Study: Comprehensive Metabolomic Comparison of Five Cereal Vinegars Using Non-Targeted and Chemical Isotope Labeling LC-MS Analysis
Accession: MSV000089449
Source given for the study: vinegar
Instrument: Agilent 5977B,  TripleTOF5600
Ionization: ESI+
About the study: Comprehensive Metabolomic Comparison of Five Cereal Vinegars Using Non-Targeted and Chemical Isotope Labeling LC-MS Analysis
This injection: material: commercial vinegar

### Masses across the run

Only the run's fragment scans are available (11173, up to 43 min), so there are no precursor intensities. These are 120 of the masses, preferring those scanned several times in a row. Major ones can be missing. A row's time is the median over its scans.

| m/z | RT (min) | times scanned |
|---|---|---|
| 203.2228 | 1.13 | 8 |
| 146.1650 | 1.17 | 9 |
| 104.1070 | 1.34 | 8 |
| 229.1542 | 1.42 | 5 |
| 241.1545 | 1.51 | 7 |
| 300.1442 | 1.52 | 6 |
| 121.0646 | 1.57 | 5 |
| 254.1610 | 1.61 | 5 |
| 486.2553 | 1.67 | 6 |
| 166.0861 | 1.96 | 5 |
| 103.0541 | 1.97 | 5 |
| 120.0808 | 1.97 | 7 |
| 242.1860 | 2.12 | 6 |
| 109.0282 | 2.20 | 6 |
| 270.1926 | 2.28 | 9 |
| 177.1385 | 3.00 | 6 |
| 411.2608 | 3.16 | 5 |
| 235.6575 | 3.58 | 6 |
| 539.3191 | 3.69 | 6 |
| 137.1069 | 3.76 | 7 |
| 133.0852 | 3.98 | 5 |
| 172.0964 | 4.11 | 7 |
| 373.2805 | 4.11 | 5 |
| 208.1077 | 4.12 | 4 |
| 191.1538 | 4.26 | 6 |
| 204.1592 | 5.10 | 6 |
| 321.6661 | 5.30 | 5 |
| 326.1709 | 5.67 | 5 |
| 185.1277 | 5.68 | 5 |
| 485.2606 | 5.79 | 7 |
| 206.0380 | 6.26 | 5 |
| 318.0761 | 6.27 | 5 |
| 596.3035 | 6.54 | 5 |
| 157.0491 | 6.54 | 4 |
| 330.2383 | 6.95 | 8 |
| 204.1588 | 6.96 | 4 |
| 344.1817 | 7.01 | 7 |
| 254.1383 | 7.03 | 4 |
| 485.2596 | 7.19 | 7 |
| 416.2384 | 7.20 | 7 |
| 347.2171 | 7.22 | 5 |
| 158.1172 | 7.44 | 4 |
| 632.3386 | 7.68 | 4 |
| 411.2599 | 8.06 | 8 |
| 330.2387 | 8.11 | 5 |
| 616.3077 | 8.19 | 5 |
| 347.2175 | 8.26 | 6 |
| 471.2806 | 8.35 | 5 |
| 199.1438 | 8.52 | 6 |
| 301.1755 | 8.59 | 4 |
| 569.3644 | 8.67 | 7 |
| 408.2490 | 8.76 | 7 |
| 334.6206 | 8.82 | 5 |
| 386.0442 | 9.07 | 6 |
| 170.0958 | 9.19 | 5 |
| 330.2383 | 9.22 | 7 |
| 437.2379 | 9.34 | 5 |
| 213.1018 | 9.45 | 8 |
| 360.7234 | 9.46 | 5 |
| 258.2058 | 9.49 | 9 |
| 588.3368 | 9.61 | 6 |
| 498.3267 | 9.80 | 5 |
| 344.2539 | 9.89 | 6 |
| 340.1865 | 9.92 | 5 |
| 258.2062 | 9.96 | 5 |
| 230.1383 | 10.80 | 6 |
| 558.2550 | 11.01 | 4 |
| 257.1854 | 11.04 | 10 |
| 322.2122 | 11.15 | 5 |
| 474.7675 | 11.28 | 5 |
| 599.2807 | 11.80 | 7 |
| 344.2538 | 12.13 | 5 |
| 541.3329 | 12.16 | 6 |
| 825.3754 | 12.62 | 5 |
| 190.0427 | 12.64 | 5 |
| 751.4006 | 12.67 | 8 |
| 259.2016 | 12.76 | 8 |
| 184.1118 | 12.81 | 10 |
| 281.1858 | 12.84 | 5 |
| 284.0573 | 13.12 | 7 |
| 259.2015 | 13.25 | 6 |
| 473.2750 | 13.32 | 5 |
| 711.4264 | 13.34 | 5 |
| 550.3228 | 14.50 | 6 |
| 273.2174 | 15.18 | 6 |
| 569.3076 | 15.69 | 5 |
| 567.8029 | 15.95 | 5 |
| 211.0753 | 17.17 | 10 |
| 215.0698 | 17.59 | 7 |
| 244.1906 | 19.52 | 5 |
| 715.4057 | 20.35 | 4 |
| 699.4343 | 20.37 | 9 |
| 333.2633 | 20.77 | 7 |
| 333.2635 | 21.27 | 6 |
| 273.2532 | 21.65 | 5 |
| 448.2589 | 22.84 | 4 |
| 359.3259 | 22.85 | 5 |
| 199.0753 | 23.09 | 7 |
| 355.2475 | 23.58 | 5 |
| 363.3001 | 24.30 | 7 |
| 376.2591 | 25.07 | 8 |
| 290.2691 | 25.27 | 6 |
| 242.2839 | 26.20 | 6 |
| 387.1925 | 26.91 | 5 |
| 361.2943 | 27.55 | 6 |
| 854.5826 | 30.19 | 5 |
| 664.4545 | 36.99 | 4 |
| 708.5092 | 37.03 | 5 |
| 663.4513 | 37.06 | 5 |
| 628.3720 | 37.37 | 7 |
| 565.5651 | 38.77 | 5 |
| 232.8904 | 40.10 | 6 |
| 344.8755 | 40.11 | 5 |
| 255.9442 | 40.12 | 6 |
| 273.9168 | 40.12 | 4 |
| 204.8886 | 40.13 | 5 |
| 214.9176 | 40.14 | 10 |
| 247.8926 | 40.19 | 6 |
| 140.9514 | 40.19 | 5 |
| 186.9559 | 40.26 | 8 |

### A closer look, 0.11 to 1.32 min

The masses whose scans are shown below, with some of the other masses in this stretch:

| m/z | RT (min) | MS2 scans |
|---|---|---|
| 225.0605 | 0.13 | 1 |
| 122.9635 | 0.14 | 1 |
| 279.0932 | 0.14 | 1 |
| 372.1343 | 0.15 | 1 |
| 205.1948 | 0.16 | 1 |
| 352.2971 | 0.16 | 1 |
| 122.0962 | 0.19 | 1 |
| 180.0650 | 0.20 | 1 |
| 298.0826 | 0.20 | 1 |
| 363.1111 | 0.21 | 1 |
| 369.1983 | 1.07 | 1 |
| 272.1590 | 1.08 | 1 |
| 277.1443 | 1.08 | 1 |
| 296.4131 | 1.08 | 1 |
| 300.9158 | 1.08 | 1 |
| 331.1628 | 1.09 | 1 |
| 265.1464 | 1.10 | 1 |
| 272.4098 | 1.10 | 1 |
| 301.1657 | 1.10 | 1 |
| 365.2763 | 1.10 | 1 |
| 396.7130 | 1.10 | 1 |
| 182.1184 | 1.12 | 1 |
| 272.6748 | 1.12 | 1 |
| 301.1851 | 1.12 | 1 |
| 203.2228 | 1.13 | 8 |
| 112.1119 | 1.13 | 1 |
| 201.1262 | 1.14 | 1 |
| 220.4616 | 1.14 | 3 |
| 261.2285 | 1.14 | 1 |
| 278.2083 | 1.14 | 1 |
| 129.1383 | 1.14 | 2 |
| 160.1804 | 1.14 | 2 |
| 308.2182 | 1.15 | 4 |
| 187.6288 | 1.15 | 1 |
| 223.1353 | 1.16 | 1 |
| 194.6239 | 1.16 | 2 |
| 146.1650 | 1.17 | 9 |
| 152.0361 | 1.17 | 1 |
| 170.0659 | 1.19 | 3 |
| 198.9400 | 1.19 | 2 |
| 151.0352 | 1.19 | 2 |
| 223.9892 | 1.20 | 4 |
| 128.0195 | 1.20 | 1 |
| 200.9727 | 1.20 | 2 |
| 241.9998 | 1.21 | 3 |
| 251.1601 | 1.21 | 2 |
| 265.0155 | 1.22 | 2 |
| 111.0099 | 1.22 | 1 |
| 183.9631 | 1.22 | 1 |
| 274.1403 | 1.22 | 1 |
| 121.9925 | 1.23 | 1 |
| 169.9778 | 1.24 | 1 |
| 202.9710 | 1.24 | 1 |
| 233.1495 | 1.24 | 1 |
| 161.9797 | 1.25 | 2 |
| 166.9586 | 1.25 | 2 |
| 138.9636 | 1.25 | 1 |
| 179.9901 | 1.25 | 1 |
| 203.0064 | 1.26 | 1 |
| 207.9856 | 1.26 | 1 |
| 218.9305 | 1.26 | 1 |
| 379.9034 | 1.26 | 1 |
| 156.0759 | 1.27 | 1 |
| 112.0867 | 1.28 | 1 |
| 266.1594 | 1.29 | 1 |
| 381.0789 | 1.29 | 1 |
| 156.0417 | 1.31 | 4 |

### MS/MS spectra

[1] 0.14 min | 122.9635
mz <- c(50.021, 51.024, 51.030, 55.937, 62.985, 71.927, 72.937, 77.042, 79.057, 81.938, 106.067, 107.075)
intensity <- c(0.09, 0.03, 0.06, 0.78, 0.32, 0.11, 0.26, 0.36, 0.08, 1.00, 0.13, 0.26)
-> Likely inorganic or metal-containing ion. Estimated probability 0.80.

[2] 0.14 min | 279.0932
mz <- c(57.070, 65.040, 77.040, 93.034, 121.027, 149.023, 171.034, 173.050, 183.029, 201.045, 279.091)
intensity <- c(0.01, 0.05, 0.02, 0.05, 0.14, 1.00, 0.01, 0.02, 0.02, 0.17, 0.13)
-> The ion is C18H16OP+. Some main peaks are unassigned, so the spectrum may be mixed.

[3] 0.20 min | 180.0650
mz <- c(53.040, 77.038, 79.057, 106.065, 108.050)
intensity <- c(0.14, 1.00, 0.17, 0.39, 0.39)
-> Likely formula C9H9NO3 ([M+H]+, ion C9H10NO3+). Estimated probability 0.92. Class: Benzene and substituted derivatives.
Fragment ions: 106.065 C7H8N+ (loss of C2H2O3) | 77.038 C6H5+

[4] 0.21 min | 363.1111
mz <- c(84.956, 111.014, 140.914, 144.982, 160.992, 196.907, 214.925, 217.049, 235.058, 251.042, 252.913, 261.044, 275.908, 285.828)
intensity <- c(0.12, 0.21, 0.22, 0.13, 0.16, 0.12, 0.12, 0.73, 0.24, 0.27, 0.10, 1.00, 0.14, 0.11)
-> Formula candidates: C16H19N4O4S+, score 0.30. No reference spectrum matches.

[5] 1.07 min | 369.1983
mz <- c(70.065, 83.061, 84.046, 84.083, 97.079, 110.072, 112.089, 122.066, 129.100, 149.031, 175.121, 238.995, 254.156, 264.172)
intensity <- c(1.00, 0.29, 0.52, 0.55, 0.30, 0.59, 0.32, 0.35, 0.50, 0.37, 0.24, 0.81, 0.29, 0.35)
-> Tentative composition C14H25N8O4+. Estimated probability 0.57.
Fragment ions: 264.172 C12H20N6O+• | 110.072 C5H8N3+ | 84.046 C4H6NO+ | 83.061 C4H7N2+ | 70.065 C4H8N+
Chance of each structure for C14H24N8O4 [M+H]+: NCC(=O)NC(Cc1cnc[nH]1)C(=O)NC(CCCN=C(N)N)C(=O)O (20%) | NC(N)=NCCCC(N)C(=O)NC(Cc1cnc[nH]1)C(=O)NCC(=O)O (16%) | NC(N)=NCCCC(N)C(=O)NCC(=O)NC(Cc1cnc[nH]1)C(=O)O (7%) | NC(N)=NCCCC(NC(=O)CNC(=O)C(N)Cc1cnc[nH]1)C(=O)O (5%) | something else (52%)

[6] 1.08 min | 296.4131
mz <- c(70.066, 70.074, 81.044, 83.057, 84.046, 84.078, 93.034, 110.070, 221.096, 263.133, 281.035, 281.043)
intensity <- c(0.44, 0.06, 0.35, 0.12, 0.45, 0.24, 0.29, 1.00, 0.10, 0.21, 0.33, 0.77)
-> Small ions: 93.034 C6H5O+, 70.066 C4H8N+. Commonly read as 70.066 (proline immonium), though other structures fit. No formula scored well. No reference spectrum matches.

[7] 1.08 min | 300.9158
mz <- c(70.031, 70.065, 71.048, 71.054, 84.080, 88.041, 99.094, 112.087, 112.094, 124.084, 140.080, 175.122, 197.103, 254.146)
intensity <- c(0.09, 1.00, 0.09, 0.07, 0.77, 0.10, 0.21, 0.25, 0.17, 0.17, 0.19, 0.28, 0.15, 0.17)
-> Small ions: 84.080 C5H10N+, 70.065 C4H8N+. Commonly read as 84.080 (lysine or pipecolate immonium), 70.065 (proline immonium), though other structures fit. No formula scored well. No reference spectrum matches.

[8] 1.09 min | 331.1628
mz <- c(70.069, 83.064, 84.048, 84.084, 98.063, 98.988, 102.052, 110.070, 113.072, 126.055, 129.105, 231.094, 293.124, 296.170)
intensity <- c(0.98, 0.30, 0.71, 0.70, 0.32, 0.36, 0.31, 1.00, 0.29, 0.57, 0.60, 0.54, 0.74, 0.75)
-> Small ions: 113.072 C5H9N2O+. No formula scored well. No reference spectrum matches.

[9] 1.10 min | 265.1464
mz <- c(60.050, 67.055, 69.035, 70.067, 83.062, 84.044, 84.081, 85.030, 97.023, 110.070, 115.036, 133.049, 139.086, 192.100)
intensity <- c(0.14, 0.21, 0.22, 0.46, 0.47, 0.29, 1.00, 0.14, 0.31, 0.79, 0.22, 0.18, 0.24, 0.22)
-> Small ions: 84.081 C5H10N+, 67.055 C5H7+. Commonly read as 84.081 (lysine or pipecolate immonium), though other structures fit. No formula scored well. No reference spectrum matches.

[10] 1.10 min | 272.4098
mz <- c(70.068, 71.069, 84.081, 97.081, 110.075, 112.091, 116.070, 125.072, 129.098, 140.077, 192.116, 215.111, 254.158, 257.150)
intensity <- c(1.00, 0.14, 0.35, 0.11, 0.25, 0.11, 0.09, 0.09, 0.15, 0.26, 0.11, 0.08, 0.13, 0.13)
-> No formula scored well. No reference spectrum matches.

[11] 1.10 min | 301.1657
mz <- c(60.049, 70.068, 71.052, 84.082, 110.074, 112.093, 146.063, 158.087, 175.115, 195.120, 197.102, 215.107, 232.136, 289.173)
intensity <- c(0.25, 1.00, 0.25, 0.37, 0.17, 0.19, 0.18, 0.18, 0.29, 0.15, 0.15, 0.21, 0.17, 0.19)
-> Small ions: 84.082 C5H10N+. Commonly read as 84.082 (lysine or pipecolate immonium), though other structures fit. No formula scored well. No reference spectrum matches.

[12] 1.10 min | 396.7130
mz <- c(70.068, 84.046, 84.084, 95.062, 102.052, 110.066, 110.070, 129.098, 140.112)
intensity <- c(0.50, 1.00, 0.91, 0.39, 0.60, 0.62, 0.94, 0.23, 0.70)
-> Small ions: 95.062 C5H7N2+, 84.046 C4H6NO+. Commonly read as 84.046 (glutamate or glutamine fragment), though other structures fit. No formula scored well. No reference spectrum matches.

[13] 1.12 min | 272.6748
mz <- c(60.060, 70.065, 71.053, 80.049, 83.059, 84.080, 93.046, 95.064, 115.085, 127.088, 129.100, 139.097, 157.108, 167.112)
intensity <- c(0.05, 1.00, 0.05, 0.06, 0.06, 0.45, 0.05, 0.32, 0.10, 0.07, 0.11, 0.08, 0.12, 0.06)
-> Small ions: 70.065 C4H8N+. Commonly read as 70.065 (proline immonium), though other structures fit. No formula scored well. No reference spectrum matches.

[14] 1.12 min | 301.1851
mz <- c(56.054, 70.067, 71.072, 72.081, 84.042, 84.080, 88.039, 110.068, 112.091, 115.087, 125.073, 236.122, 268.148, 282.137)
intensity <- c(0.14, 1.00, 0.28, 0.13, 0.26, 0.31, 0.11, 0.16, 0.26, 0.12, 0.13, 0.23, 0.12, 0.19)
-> Small ions: 115.087 C5H11N2O+, 88.039 C3H6NO2+, 84.080 C5H10N+, 72.081 C4H10N+. Commonly read as 84.080 (lysine or pipecolate immonium), though other structures fit. No formula scored well. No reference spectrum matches.

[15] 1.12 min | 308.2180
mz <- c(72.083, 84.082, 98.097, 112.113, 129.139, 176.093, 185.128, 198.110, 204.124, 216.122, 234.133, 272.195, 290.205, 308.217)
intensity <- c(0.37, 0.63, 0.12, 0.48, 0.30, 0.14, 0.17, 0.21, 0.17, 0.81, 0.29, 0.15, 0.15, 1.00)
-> Likely formula C13H29N3O5 ([M+H]+, ion C13H30N3O5+). Estimated probability 0.93.
Fragment ions: 308.217 C13H30N3O5+ (precursor) | 272.195 C13H26N3O3+ (loss of 2 H2O) | 234.133 C10H20NO5+ (loss of C3H10N2) | 216.122 C10H18NO4+ | 204.124 C9H18NO4+ | 198.110 C5H16N3O5+ | 176.093 C7H14NO4+ | 129.139 C7H17N2+ | 112.113 C7H14N+ | 98.097 C6H12N+ | 84.082 C5H10N+

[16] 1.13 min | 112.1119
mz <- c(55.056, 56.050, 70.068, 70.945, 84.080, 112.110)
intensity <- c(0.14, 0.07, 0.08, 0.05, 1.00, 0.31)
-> The ion is C7H14N+. May be an in-source fragment. Estimated probability 1.00.
Fragment ions: 84.080 C5H10N+ (loss of C2H4) | 56.050 C3H6N+ (loss of C4H8)

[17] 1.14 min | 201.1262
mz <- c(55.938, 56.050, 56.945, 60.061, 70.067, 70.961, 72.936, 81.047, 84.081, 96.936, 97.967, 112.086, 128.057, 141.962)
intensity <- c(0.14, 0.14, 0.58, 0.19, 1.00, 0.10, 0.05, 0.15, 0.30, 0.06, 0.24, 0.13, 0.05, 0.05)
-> No formula scored well. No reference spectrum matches.

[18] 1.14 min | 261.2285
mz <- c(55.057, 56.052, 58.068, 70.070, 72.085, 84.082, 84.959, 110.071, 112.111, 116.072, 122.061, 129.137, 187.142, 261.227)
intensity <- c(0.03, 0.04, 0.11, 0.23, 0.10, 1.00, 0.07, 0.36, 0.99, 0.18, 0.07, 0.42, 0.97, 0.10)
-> Small ions: 116.072 C5H10NO2+, 112.111 C7H14N+, 84.082 C5H10N+. Commonly read as 84.082 (lysine or pipecolate immonium), though other structures fit. No formula scored well. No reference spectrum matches.

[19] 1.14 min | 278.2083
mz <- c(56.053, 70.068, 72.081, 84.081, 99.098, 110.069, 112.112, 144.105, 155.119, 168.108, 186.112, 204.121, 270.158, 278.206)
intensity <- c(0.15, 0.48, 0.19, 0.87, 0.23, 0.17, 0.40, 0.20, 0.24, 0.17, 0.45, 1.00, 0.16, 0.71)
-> Small ions: 112.112 C7H14N+, 84.081 C5H10N+, 72.081 C4H10N+. Commonly read as 84.081 (lysine or pipecolate immonium), though other structures fit. No formula scored well. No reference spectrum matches.

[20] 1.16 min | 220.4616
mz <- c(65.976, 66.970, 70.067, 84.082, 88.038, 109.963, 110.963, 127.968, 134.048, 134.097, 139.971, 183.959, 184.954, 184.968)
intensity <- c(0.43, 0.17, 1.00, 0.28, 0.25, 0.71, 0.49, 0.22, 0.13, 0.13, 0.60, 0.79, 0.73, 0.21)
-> No formula scored well. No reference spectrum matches.

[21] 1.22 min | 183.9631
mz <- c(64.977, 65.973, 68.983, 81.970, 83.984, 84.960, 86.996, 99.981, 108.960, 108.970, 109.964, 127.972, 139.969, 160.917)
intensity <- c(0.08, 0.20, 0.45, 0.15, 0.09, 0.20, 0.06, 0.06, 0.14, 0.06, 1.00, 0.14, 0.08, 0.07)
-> Likely inorganic or metal-containing ion. Estimated probability 0.80.

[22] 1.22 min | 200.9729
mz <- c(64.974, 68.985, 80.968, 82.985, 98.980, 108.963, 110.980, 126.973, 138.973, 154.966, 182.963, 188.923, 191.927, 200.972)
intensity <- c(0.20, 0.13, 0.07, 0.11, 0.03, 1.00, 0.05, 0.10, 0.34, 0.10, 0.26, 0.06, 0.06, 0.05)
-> Likely inorganic or metal-containing ion. Estimated probability 0.80.

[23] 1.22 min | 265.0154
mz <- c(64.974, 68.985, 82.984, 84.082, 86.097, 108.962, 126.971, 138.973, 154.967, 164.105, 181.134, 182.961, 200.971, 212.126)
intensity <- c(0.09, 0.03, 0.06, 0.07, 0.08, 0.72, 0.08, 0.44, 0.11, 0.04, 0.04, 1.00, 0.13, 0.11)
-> Likely inorganic or metal-containing ion. Estimated probability 0.80.

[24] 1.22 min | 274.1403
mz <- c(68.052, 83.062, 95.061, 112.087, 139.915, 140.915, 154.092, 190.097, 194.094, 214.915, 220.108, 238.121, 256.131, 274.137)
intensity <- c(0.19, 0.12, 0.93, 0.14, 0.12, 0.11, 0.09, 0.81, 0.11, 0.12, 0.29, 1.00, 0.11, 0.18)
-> Likely formula C11H19N3O5 ([M+H]+, ion C11H20N3O5+). Estimated probability 0.95.
Fragment ions: 274.137 C11H20N3O5+ (precursor) | 256.131 C11H18N3O4+ (loss of H2O) | 238.121 C11H16N3O3+ (loss of 2 H2O) | 220.108 C11H14N3O2+ (loss of 3 H2O) | 194.094 C9H12N3O2+ | 190.097 C10H12N3O+ | 112.087 C5H10N3+ | 95.061 C5H7N2+
Chance of each structure for C11H19N3O5 [M+H]+: O=CC(NCCc1c[nH]cn1)C(O)C(O)C(O)CO (in silico) (8%) | O=C(CNCCc1cnc[nH]1)C(O)C(O)C(O)CO (in silico) (5%) | something else (87%)

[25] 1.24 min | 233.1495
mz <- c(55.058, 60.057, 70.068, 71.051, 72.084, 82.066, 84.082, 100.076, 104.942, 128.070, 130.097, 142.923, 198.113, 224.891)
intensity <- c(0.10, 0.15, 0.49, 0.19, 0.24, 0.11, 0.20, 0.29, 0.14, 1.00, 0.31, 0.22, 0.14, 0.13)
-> Tentative composition C10H21N2O4+.

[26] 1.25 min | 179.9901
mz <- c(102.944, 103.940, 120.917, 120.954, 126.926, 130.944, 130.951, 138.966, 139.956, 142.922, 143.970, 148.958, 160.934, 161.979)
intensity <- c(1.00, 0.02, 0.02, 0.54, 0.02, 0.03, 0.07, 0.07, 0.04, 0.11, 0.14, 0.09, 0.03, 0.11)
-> Precursor loses H2O to 161.979, 2 H2O to 143.970. No formula scored well. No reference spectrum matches.

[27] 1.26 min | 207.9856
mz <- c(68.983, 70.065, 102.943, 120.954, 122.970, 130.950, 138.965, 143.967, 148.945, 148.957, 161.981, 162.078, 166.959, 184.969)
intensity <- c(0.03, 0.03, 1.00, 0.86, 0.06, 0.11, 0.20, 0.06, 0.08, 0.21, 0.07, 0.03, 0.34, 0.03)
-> Likely inorganic or metal-containing ion. Estimated probability 0.80.

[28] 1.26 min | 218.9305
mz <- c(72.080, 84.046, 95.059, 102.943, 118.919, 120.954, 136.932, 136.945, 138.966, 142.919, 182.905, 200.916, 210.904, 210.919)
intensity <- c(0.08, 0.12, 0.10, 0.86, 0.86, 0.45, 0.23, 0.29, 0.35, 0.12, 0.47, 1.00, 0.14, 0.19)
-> Precursor loses H3PO4 to 120.954. No formula scored well. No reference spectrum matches.

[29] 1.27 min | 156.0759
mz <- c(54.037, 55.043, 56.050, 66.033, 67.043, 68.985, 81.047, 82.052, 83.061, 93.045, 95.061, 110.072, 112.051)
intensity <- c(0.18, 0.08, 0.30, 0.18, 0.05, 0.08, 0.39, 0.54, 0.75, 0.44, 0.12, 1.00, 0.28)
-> C6H9N3O2, seen as [M+H]+. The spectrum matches histidine, NC(Cc1c[nH]cn1)C(=O)O (MSI level 2). Stereochemistry is not determined.
Fragment ions: 110.072 C5H8N3+ histidine immonium | 95.061 C5H7N2+ (loss of CH3NO2) | 93.045 C5H5N2+ (loss of CH5NO2) | 83.061 C4H7N2+ from *Cc1c[nH]cn1 | 66.033 C4H4N+ (loss of C2H6N2O2) | 56.050 C3H6N+

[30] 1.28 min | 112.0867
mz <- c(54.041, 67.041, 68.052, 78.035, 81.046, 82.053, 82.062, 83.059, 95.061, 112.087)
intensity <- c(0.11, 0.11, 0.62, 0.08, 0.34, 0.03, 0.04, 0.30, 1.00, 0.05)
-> Likely formula C5H9N3 ([M+H]+, ion C5H10N3+). Estimated probability 0.98. Class: Organonitrogen compounds.
Fragment ions: 112.087 C5H10N3+ (precursor) | 95.061 C5H7N2+ (loss of NH3) | 83.059 C4H7N2+ (loss of CH3N)

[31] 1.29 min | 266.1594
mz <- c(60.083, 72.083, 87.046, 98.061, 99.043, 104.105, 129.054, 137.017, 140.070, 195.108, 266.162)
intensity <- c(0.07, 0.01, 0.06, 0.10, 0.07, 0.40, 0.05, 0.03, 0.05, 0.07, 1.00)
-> Tentative composition C11H24NO6+. The call may need more than this one scan.

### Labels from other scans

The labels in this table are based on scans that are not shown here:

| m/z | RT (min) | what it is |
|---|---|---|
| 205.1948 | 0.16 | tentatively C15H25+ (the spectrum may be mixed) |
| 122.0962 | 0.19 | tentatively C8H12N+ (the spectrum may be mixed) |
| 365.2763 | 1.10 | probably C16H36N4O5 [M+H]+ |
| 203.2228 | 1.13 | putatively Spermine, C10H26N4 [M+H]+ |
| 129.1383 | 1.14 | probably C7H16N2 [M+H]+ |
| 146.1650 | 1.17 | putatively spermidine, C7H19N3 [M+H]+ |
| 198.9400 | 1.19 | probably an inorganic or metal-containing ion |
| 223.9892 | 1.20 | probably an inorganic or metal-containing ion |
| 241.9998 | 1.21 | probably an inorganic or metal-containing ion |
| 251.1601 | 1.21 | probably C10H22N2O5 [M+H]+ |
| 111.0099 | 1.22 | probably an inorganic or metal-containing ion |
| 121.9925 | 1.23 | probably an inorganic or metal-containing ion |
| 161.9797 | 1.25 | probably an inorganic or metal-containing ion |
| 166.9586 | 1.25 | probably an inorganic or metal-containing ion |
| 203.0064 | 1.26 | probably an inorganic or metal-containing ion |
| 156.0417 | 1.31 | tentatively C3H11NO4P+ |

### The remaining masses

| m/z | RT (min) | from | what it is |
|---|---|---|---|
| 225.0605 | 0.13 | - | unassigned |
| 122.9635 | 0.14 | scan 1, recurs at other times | probably an inorganic or metal-containing ion (perhaps background, or a peak's tail) |
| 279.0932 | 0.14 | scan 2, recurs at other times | probably C18H16OP+ (the spectrum may be mixed) (perhaps background, or a peak's tail) |
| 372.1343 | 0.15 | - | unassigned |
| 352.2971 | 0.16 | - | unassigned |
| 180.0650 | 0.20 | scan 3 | probably C9H9NO3 [M+H]+ |
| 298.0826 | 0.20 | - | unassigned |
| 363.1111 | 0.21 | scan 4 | unassigned |
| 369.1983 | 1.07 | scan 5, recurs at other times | tentatively C14H25N8O4+ (perhaps background, or a peak's tail) |
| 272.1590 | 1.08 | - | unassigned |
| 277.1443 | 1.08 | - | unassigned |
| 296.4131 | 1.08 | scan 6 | unassigned |
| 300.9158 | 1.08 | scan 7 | unassigned |
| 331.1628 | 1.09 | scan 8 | unassigned |
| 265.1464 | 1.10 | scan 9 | unassigned |
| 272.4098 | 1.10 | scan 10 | unassigned |
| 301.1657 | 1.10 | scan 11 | unassigned |
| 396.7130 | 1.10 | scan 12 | unassigned |
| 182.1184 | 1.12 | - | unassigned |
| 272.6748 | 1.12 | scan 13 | unassigned |
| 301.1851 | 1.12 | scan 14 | unassigned |
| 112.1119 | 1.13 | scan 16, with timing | probably [M+H-NH3]+ of the molecule that gives 129.1383 (C7H16N2) |
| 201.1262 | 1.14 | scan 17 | unassigned |
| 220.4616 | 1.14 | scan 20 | unassigned |
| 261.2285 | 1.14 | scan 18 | unassigned |
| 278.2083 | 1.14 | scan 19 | unassigned |
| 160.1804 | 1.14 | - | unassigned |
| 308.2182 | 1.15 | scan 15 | probably C13H29N3O5 [M+H]+ |
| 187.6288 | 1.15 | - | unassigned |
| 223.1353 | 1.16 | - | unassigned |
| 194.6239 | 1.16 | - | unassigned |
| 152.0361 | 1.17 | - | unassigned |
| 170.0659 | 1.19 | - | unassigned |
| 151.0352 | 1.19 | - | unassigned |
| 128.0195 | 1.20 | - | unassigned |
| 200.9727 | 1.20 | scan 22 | probably an inorganic or metal-containing ion |
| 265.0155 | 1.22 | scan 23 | probably an inorganic or metal-containing ion |
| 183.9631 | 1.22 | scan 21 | probably an inorganic or metal-containing ion |
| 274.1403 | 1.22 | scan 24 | probably C11H19N3O5 [M+H]+ |
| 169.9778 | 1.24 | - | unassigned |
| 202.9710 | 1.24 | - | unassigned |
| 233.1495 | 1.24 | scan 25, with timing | probably [M+H-H2O]+ of the molecule that gives 251.1601 (C10H22N2O5) |
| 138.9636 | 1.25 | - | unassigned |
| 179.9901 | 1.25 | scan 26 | unassigned |
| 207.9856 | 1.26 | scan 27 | probably an inorganic or metal-containing ion |
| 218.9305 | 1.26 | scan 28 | unassigned |
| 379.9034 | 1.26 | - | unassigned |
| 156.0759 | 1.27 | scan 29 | putatively histidine, C6H9N3O2 [M+H]+ |
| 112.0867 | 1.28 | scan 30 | probably C5H9N3 [M+H]+ |
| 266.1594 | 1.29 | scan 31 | tentatively C11H24NO6+ |
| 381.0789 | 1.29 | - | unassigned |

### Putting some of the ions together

- At 1.14 min, 2 masses probably come from one molecule, C7H16N2: 129.1383 [M+H]+ and 112.1119 [M+H-NH3]+.
- At 1.21 min, 2 masses probably come from one molecule, C10H22N2O5: 251.1601 [M+H]+ and 233.1495 [M+H-H2O]+.